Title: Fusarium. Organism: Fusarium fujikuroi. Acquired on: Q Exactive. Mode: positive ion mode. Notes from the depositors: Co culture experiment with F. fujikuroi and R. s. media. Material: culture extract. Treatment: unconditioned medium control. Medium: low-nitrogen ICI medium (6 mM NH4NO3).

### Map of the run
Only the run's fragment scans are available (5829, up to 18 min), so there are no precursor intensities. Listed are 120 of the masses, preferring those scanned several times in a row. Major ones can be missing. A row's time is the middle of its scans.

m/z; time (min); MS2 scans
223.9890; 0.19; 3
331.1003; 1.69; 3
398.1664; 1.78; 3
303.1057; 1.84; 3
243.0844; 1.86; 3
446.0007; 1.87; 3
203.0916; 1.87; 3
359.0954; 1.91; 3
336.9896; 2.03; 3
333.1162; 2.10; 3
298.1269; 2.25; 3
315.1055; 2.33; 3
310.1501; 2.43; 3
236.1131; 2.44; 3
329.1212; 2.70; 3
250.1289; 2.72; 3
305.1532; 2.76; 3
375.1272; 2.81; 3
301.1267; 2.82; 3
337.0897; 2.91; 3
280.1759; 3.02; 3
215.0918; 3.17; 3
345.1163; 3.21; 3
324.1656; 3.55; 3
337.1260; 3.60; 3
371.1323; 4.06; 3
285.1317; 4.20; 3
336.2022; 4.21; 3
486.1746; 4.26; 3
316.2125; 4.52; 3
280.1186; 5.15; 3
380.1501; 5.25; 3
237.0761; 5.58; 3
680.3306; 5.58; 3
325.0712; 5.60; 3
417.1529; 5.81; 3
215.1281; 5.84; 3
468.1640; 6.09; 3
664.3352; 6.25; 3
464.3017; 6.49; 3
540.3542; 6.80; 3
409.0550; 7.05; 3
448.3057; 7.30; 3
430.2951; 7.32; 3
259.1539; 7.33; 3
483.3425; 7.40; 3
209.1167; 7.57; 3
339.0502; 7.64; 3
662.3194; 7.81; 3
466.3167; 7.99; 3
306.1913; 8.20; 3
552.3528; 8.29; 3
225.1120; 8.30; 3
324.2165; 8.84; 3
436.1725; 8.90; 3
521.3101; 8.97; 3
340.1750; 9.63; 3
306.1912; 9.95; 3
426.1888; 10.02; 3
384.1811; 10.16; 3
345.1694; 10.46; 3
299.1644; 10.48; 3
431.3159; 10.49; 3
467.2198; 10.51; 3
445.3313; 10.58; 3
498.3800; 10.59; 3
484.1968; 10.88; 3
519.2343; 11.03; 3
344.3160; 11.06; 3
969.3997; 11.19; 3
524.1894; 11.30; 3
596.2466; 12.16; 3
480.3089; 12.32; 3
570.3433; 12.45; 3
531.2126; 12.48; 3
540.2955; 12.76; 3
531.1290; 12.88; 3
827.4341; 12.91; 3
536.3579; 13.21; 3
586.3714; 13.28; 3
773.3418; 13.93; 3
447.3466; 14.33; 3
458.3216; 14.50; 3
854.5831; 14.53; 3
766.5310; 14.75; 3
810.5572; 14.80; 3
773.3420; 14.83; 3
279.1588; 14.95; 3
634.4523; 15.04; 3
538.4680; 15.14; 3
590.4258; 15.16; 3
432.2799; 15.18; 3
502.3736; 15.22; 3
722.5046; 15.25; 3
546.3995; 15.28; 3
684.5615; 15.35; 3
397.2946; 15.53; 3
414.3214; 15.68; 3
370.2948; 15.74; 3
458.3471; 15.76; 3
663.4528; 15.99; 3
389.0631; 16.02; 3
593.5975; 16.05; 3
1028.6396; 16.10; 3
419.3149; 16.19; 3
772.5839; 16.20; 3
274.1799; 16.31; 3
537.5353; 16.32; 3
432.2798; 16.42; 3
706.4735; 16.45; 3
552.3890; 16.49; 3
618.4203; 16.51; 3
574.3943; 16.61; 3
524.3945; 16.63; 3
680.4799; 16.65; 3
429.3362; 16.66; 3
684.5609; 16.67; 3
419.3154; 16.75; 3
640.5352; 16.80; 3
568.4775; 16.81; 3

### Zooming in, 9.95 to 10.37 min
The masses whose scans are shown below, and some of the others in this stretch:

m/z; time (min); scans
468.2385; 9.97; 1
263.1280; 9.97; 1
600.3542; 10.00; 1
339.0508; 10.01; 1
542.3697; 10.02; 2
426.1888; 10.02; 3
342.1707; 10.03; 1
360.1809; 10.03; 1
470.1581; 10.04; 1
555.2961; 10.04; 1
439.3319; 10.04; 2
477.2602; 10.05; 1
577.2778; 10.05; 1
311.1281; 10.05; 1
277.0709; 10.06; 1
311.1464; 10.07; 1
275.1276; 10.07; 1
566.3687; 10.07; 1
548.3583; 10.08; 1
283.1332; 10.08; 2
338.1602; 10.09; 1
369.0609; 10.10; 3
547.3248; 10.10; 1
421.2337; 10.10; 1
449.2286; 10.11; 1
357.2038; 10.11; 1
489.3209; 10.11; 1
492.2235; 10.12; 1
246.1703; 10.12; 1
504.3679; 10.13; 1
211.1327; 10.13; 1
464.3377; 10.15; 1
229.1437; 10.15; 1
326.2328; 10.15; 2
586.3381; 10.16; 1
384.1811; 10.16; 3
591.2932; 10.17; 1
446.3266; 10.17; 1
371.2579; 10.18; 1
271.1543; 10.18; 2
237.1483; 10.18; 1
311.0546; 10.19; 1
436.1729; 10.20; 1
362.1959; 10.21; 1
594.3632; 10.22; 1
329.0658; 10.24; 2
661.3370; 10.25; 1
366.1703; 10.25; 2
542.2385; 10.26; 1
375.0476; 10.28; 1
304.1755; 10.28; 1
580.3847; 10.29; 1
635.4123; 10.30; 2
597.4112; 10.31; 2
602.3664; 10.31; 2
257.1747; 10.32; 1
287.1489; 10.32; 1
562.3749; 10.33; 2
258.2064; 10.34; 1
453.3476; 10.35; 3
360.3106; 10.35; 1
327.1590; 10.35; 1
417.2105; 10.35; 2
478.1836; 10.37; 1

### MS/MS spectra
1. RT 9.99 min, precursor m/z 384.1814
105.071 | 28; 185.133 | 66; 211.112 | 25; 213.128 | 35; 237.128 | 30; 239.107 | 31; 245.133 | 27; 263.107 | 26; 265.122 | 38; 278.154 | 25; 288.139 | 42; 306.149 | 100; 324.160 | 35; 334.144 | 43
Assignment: Ion C22H26NO5+, likely [M+H]+ of C22H25NO5; structure open. Estimated probability 0.93.
Assigned peaks: 334.144 C21H20NO3+; 324.160 C20H22NO3+; 306.149 C20H20NO2+; 288.139 C20H18NO+; 278.154 C19H20NO+; 265.122 C18H17O2+; 263.107 C18H15O2+; 245.133 C19H17+; 239.107 C16H15O2+; 237.128 C17H17O+; 213.128 C15H17O+; 211.112 C15H15O+; 185.133 C14H17+; 105.071 C8H9+

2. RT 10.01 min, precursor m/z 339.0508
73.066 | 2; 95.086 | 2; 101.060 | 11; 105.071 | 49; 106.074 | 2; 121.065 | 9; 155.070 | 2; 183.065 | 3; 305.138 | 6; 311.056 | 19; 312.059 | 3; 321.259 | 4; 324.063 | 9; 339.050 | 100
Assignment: Mass differences fit CO to 311.056. By mass alone: 121.065 C8H9O+, 105.071 C8H9+, 101.060 C5H9O2+. Tentative formulas, best first: C13H16NaO7S+ 0.28; C18H11O7+ 0.27.

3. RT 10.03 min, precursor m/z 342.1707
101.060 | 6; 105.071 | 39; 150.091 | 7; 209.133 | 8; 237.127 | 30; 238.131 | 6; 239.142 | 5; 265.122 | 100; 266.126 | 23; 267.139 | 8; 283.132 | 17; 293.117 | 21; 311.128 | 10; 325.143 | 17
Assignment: Ion formula C20H24NO4+; adduct and structure open. Estimated probability 0.98.
Assigned peaks: 325.143 C20H21O4+; 311.128 C19H19O4+; 293.117 C19H17O3+; 283.132 C18H19O3+; 267.139 C18H19O2+; 265.122 C18H17O2+; 237.127 C17H17O+; 209.133 C16H17+; 150.091 C9H12NO+; 105.071 C8H9+; 101.060 C5H9O2+

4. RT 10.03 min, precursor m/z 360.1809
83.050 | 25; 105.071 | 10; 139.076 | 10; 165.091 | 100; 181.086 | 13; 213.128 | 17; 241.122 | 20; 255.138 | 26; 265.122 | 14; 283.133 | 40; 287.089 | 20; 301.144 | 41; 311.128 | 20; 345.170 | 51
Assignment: Best ion formula, uncertain: C20H26NO5+. Estimated probability 0.83.
Assigned peaks: 311.128 C19H19O4+; 301.144 C18H21O4+; 283.133 C18H19O3+; 265.122 C18H17O2+; 255.138 C17H19O2+; 241.122 C16H17O2+; 213.128 C15H17O+; 181.086 C10H13O3+; 165.091 C10H13O2+; 139.076 C8H11O2+; 105.071 C8H9+; 83.050 C5H7O+

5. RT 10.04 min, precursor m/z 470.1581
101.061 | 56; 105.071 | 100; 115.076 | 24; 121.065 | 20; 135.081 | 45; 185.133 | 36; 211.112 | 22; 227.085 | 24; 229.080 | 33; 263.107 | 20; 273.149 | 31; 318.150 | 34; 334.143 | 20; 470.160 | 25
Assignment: By mass alone: 135.081 C9H11O+, 121.065 C8H9O+, 115.076 C6H11O2+, 105.071 C8H9+, 101.061 C5H9O2+. Tentative formulas, best first: C20H28N3O8S+ 0.29.

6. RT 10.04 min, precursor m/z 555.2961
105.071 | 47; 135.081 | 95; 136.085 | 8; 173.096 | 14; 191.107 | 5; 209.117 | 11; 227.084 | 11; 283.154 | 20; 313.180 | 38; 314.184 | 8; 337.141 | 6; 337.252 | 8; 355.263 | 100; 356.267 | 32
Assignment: By mass alone: 135.081 C9H11O+, 105.071 C8H9+.

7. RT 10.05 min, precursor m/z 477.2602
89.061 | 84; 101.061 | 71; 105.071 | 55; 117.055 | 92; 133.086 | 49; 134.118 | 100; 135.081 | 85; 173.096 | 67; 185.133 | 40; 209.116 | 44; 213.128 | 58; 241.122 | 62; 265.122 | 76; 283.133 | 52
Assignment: By mass alone: 134.118 C6H16NO2+, 133.086 C6H13O3+, 117.055 C5H9O3+, 105.071 C8H9+, 101.061 C5H9O2+, 89.061 C4H9O2+.

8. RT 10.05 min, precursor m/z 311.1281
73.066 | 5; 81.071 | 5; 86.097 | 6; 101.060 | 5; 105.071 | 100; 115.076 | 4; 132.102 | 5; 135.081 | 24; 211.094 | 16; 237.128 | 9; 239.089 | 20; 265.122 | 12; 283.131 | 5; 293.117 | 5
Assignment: Ion formula C19H19O4+; adduct and structure open. Estimated probability 0.99.
Assigned peaks: 293.117 C19H17O3+; 265.122 C18H17O2+; 237.128 C17H17O+; 135.081 C9H11O+; 115.076 C6H11O2+; 105.071 C8H9+; 101.060 C5H9O2+; 81.071 C6H9+; 73.066 C4H9O+

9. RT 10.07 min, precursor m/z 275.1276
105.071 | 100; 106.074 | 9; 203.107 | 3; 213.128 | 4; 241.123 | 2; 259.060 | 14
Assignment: Best ion formula, uncertain: C16H19O4+. Estimated probability 0.81.
Assigned peaks: 105.071 C8H9+

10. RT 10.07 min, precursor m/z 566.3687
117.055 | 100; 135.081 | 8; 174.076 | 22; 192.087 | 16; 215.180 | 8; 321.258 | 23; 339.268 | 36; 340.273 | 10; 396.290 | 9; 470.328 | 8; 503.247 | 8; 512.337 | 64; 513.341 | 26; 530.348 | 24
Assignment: Ion C31H52NO8+, likely [M+H]+ of C31H51NO8; structure open. Estimated probability 0.97. Likely class: Steroids and steroid derivatives.
Assigned peaks: 530.348 C31H48NO6+; 512.337 C31H46NO5+; 470.328 C29H44NO4+; 339.268 C24H35O+; 215.180 C16H23+; 192.087 C7H14NO5+; 174.076 C7H12NO4+; 135.081 C9H11O+; 117.055 C5H9O3+

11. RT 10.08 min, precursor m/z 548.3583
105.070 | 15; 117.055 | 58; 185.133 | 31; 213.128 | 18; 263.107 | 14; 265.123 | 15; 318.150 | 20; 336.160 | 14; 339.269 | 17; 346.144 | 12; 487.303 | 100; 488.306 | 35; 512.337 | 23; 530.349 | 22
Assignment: Ion formula C31H50NO7+; adduct and structure open. This ion alone may not settle the call. Estimated probability 0.96.
Assigned peaks: 530.349 C31H48NO6+; 512.337 C31H46NO5+; 346.144 C19H22O6+•; 339.269 C24H35O+; 336.160 C18H24O6+•; 265.123 C18H17O2+; 263.107 C18H15O2+; 213.128 C15H17O+; 185.133 C14H17+; 117.055 C5H9O3+; 105.070 C8H9+

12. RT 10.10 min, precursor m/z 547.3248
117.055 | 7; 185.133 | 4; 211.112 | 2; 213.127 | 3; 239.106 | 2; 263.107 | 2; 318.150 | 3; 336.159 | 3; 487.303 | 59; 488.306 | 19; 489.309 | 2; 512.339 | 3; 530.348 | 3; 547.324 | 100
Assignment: Ion C29H48NaO8+, likely [M+Na]+ of C29H48O8; structure open. Estimated probability 0.91.
Assigned peaks: 547.324 precursor; 487.303 C27H44NaO6+; 213.127 C15H17O+; 185.133 C14H17+; 117.055 C5H9O3+

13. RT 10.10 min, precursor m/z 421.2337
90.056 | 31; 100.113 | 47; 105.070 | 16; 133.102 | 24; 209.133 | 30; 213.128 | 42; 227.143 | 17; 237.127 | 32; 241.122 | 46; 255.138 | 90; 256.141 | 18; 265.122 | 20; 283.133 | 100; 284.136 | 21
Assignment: Ion C22H33N2O6+, likely [M+NH4]+ of C22H29NO6; structure open. This ion alone may not settle the call. Estimated probability 0.82.
Assigned peaks: 255.138 C17H19O2+; 241.122 C16H17O2+; 227.143 C16H19O+; 213.128 C15H17O+; 209.133 C16H17+; 133.102 C10H13+; 105.070 C8H9+; 100.113 C6H14N+; 90.056 C3H8NO2+

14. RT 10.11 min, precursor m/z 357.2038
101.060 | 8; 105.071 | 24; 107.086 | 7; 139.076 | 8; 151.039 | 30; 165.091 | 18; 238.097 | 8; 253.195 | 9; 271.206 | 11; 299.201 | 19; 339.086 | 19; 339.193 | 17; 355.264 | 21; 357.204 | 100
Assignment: Ion C20H30NaO4+, likely [M+Na]+ of C20H30O4; structure open. Estimated probability 0.98.
Assigned peaks: 357.204 precursor; 339.193 C20H28NaO3+; 299.201 C20H27O2+; 271.206 C19H27O+; 253.195 C19H25+; 165.091 C10H13O2+; 151.039 C8H7O3+; 139.076 C8H11O2+; 107.086 C8H11+; 105.071 C8H9+; 101.060 C5H9O2+

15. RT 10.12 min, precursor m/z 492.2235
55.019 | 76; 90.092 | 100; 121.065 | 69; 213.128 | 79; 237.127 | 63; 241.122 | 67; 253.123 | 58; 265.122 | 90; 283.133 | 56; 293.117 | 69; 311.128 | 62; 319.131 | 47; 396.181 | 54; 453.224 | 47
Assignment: Ion formula C25H34NO9+; adduct and structure open. This ion alone may not settle the call. Estimated probability 0.91.
Assigned peaks: 396.181 C23H26NO5+; 311.128 C19H19O4+; 283.133 C18H19O3+; 265.122 C18H17O2+; 253.123 C17H17O2+; 241.122 C16H17O2+; 237.127 C17H17O+; 213.128 C15H17O+; 121.065 C8H9O+; 90.092 C4H12NO+; 55.019 C3H3O+

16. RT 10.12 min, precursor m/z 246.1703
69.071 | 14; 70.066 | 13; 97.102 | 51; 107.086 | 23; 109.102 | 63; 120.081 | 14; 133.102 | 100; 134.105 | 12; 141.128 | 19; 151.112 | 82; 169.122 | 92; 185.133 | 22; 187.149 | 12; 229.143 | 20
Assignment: Ion formula C12H24NO4+; adduct and structure open. Estimated probability 0.99.
Assigned peaks: 229.143 C12H21O4+; 169.122 C10H17O2+; 151.112 C10H15O+; 141.128 C9H17O+; 133.102 C10H13+; 109.102 C8H13+; 107.086 C8H11+; 97.102 C7H13+; 69.071 C5H9+

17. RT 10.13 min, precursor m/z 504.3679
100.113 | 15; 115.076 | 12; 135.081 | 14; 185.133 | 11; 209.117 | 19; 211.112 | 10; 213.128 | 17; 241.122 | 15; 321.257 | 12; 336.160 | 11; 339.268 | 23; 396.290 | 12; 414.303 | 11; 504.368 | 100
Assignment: Best ion formula, uncertain: C30H50NO5+. Estimated probability 0.79.
Assigned peaks: 504.368 precursor; 414.303 C26H40NO3+; 396.290 C23H40O5+•; 339.268 C24H35O+; 241.122 C16H17O2+; 213.128 C15H17O+; 211.112 C15H15O+; 209.117 C12H17O3+; 185.133 C14H17+; 135.081 C9H11O+; 115.076 C6H11O2+; 100.113 C6H14N+

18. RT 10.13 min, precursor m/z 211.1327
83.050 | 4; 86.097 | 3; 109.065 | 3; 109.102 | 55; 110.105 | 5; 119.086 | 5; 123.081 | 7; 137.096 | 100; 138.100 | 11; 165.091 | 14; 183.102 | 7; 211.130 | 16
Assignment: Ion formula C12H19O3+; adduct and structure open. Estimated probability 1.00.
Assigned peaks: 183.102 C10H15O3+; 165.091 C10H13O2+; 137.096 C9H13O+; 123.081 C8H11O+; 119.086 C9H11+; 109.102 C8H13+

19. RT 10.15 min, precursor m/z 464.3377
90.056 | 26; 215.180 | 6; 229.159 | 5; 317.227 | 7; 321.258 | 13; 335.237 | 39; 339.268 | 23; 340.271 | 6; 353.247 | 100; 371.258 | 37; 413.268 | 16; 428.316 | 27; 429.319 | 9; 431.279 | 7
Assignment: Ion C27H46NO5+, likely [M+H]+ of C27H45NO5; structure open. Estimated probability 0.84. Likely class: Steroids and steroid derivatives.
Assigned peaks: 428.316 C27H42NO3+; 371.258 C24H35O3+; 353.247 C24H33O2+; 339.268 C24H35O+; 335.237 C24H31O+; 321.258 C24H33+; 317.227 C24H29+; 229.159 C16H21O+; 215.180 C16H23+; 90.056 C3H8NO2+

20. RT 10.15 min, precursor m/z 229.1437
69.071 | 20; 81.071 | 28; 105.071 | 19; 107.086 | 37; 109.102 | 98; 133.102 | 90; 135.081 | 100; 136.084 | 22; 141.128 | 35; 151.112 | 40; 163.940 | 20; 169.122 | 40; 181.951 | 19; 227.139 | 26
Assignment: Mass differences fit C2H4O2 to 169.122. By mass alone: 109.102 C8H13+, 107.086 C8H11+, 81.071 C6H9+, 69.071 C5H9+.

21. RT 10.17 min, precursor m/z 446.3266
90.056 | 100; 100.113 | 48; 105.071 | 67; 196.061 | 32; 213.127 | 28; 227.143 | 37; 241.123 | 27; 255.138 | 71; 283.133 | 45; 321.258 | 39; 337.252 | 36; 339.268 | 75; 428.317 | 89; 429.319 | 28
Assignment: Ion formula C27H44NO4+; adduct and structure open. Estimated probability 0.99. Likely class: Steroids and steroid derivatives.
Assigned peaks: 428.317 C27H42NO3+; 339.268 C24H35O+; 321.258 C24H33+; 241.123 C16H17O2+; 227.143 C16H19O+; 213.127 C15H17O+; 196.061 C9H10NO4+; 105.071 C8H9+; 100.113 C6H14N+; 90.056 C3H8NO2+

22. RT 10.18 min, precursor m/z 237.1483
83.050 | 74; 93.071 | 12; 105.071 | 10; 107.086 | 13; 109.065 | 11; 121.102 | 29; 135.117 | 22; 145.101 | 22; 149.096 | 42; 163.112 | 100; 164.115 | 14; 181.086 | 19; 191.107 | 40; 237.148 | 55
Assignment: Ion formula C14H21O3+; adduct and structure open. Estimated probability 1.00.
Assigned peaks: 237.148 precursor; 191.107 C12H15O2+; 181.086 C10H13O3+; 163.112 C11H15O+; 149.096 C10H13O+; 145.101 C11H13+; 135.117 C10H15+; 121.102 C9H13+; 109.065 C7H9O+; 107.086 C8H11+; 105.071 C8H9+; 93.071 C7H9+; 83.050 C5H7O+

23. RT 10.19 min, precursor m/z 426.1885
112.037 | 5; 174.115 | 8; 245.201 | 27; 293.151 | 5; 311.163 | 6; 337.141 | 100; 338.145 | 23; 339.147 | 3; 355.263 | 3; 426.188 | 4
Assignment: Elutes with scan 13, and the two masses fit one molecule, C22H29NO6, as [M+NH4]+ there and [M+Na]+ here. So this ion is probably C22H29NNaO6+.
Assigned peaks: 426.188 precursor; 337.141 C19H22NaO4+; 311.163 C18H24NaO3+; 293.151 C18H22NaO2+; 112.037 C3H7NNaO2+

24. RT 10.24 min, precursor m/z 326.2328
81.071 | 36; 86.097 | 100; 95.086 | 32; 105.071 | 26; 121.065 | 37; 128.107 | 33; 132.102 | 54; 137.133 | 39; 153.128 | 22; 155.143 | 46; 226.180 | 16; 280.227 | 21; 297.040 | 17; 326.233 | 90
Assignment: Tentatively N-<9,10-dihydrojasmonoyl>-(S)-isoleucine, CCCCCC1C(=O)CCC1CC(=O)NC(C(=O)O)C(C)CC or a related isomer (C18H31NO4, [M+H]+). Estimated probability 0.58.
Assigned peaks: 326.233 precursor; 280.227 C17H30NO2+; 226.180 C13H24NO2+; 155.143 C10H19O+; 153.128 C10H17O+; 137.133 C10H17+; 132.102 C6H14NO2+; 128.107 C7H14NO+; 121.065 C8H9O+; 105.071 C8H9+; 95.086 C7H11+; 86.097 C5H12N+; 81.071 C6H9+

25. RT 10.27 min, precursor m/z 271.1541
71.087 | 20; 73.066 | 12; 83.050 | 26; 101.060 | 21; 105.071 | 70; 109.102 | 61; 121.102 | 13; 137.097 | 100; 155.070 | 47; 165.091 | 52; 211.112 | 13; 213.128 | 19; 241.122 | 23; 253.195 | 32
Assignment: Ion C14H23O5+, likely [M+H]+ of C14H22O5; structure open. Estimated probability 0.89.
Assigned peaks: 165.091 C10H13O2+; 155.070 C8H11O3+; 137.097 C9H13O+; 121.102 C9H13+; 109.102 C8H13+; 105.071 C8H9+; 101.060 C5H9O2+; 83.050 C5H7O+; 73.066 C4H9O+; 71.087 C5H11+

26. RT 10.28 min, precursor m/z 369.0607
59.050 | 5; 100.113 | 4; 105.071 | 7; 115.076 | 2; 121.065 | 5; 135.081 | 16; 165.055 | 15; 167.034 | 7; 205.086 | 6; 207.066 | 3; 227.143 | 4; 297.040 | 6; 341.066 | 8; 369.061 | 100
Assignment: Mass differences fit CO to 341.066. By mass alone: 135.081 C9H11O+, 121.065 C8H9O+, 115.076 C6H11O2+, 105.071 C8H9+, 100.113 C6H14N+.

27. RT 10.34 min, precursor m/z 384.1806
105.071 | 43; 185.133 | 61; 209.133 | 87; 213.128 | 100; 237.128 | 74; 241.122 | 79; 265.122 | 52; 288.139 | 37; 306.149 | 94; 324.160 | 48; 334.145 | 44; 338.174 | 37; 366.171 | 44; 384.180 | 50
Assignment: Ion formula C22H26NO5+; adduct and structure open. Estimated probability 1.00.
Assigned peaks: 384.180 precursor; 366.171 C22H24NO4+; 334.145 C21H20NO3+; 324.160 C20H22NO3+; 306.149 C20H20NO2+; 288.139 C20H18NO+; 265.122 C18H17O2+; 241.122 C16H17O2+; 237.128 C17H17O+; 213.128 C15H17O+; 209.133 C16H17+; 185.133 C14H17+; 105.071 C8H9+

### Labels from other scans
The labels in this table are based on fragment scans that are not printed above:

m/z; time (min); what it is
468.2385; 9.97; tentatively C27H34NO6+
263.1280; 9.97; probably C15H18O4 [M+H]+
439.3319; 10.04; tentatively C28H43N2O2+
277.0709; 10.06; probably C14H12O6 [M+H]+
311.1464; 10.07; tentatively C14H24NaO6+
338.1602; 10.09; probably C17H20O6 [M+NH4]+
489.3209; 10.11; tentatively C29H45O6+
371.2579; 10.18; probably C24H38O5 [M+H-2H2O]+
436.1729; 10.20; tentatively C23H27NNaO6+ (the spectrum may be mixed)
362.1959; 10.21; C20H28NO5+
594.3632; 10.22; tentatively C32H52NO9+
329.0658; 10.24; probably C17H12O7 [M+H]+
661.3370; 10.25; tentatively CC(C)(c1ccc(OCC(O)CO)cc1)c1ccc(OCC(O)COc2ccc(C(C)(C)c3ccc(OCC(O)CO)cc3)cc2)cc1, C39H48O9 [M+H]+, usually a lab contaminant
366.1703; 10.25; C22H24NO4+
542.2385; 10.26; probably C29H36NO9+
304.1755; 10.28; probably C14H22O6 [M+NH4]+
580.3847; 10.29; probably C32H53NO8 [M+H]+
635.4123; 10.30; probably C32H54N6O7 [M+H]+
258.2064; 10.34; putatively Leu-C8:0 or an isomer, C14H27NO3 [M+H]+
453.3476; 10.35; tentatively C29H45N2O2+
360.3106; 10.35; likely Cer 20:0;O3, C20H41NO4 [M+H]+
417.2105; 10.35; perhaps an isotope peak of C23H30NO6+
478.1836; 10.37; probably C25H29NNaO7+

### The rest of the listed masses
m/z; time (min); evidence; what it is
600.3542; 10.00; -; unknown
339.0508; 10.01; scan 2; unknown
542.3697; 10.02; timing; probably [M+NH4]+ of the molecule that gives 547.3248 (C29H48O8)
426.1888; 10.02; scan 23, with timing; probably [M+Na]+ of the molecule that gives 421.2337 (C22H29NO6)
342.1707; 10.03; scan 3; C20H24NO4+
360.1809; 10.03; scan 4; tentatively C20H26NO5+
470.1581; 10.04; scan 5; unknown
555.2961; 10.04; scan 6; unknown
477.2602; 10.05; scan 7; unknown
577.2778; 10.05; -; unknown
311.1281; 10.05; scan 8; C19H19O4+
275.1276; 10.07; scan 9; tentatively C16H19O4+
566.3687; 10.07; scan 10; probably C31H51NO8 [M+H]+
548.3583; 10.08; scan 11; probably C31H50NO7+
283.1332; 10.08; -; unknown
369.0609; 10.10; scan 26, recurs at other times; unknown (perhaps background, or a peak's tail)
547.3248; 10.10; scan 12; probably C29H48O8 [M+Na]+
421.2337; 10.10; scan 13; probably C22H29NO6 [M+NH4]+
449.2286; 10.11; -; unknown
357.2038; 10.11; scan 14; probably C20H30O4 [M+Na]+
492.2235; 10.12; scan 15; probably C25H34NO9+
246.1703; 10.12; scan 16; C12H24NO4+
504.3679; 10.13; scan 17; tentatively C30H50NO5+
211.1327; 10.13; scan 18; C12H19O3+
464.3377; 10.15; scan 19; probably C27H45NO5 [M+H]+
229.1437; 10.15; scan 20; unknown
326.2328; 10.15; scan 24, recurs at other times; tentatively N-<9,10-dihydrojasmonoyl>-(S)-isoleucine or an isomer, C18H31NO4 [M+H]+ (perhaps background, or a peak's tail)
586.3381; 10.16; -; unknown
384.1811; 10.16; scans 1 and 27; probably C22H25NO5 [M+H]+
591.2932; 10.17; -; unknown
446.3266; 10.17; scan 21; C27H44NO4+
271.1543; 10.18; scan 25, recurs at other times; probably C14H22O5 [M+H]+ (perhaps background, or a peak's tail)
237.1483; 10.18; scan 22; C14H21O3+
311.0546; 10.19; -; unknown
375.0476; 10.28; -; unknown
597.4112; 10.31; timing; probably [M+NH4]+ of the molecule that gives 580.3847 (C32H53NO8)
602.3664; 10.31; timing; probably [M+Na]+ of the molecule that gives 580.3847 (C32H53NO8)
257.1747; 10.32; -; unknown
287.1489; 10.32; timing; probably [M+H]+ of the molecule that gives 304.1755 (C14H22O6)
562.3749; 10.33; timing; probably [M+H-H2O]+ of the molecule that gives 580.3847 (C32H53NO8)
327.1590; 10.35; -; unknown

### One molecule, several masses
- At 10.10 min, 2 masses probably come from one molecule, C29H48O8: 547.3248 [M+Na]+ and 542.3697 [M+NH4]+.
- At 10.10 min, 2 masses probably come from one molecule, C22H29NO6: 421.2337 [M+NH4]+ and 426.1888 [M+Na]+.
- At 10.28 min, 2 masses probably come from one molecule, C14H22O6: 304.1755 [M+NH4]+ and 287.1489 [M+H]+.
- At 10.29 min, 4 masses probably come from one molecule, C32H53NO8: 580.3847 [M+H]+, 602.3664 [M+Na]+, 597.4112 [M+NH4]+ and 562.3749 [M+H-H2O]+.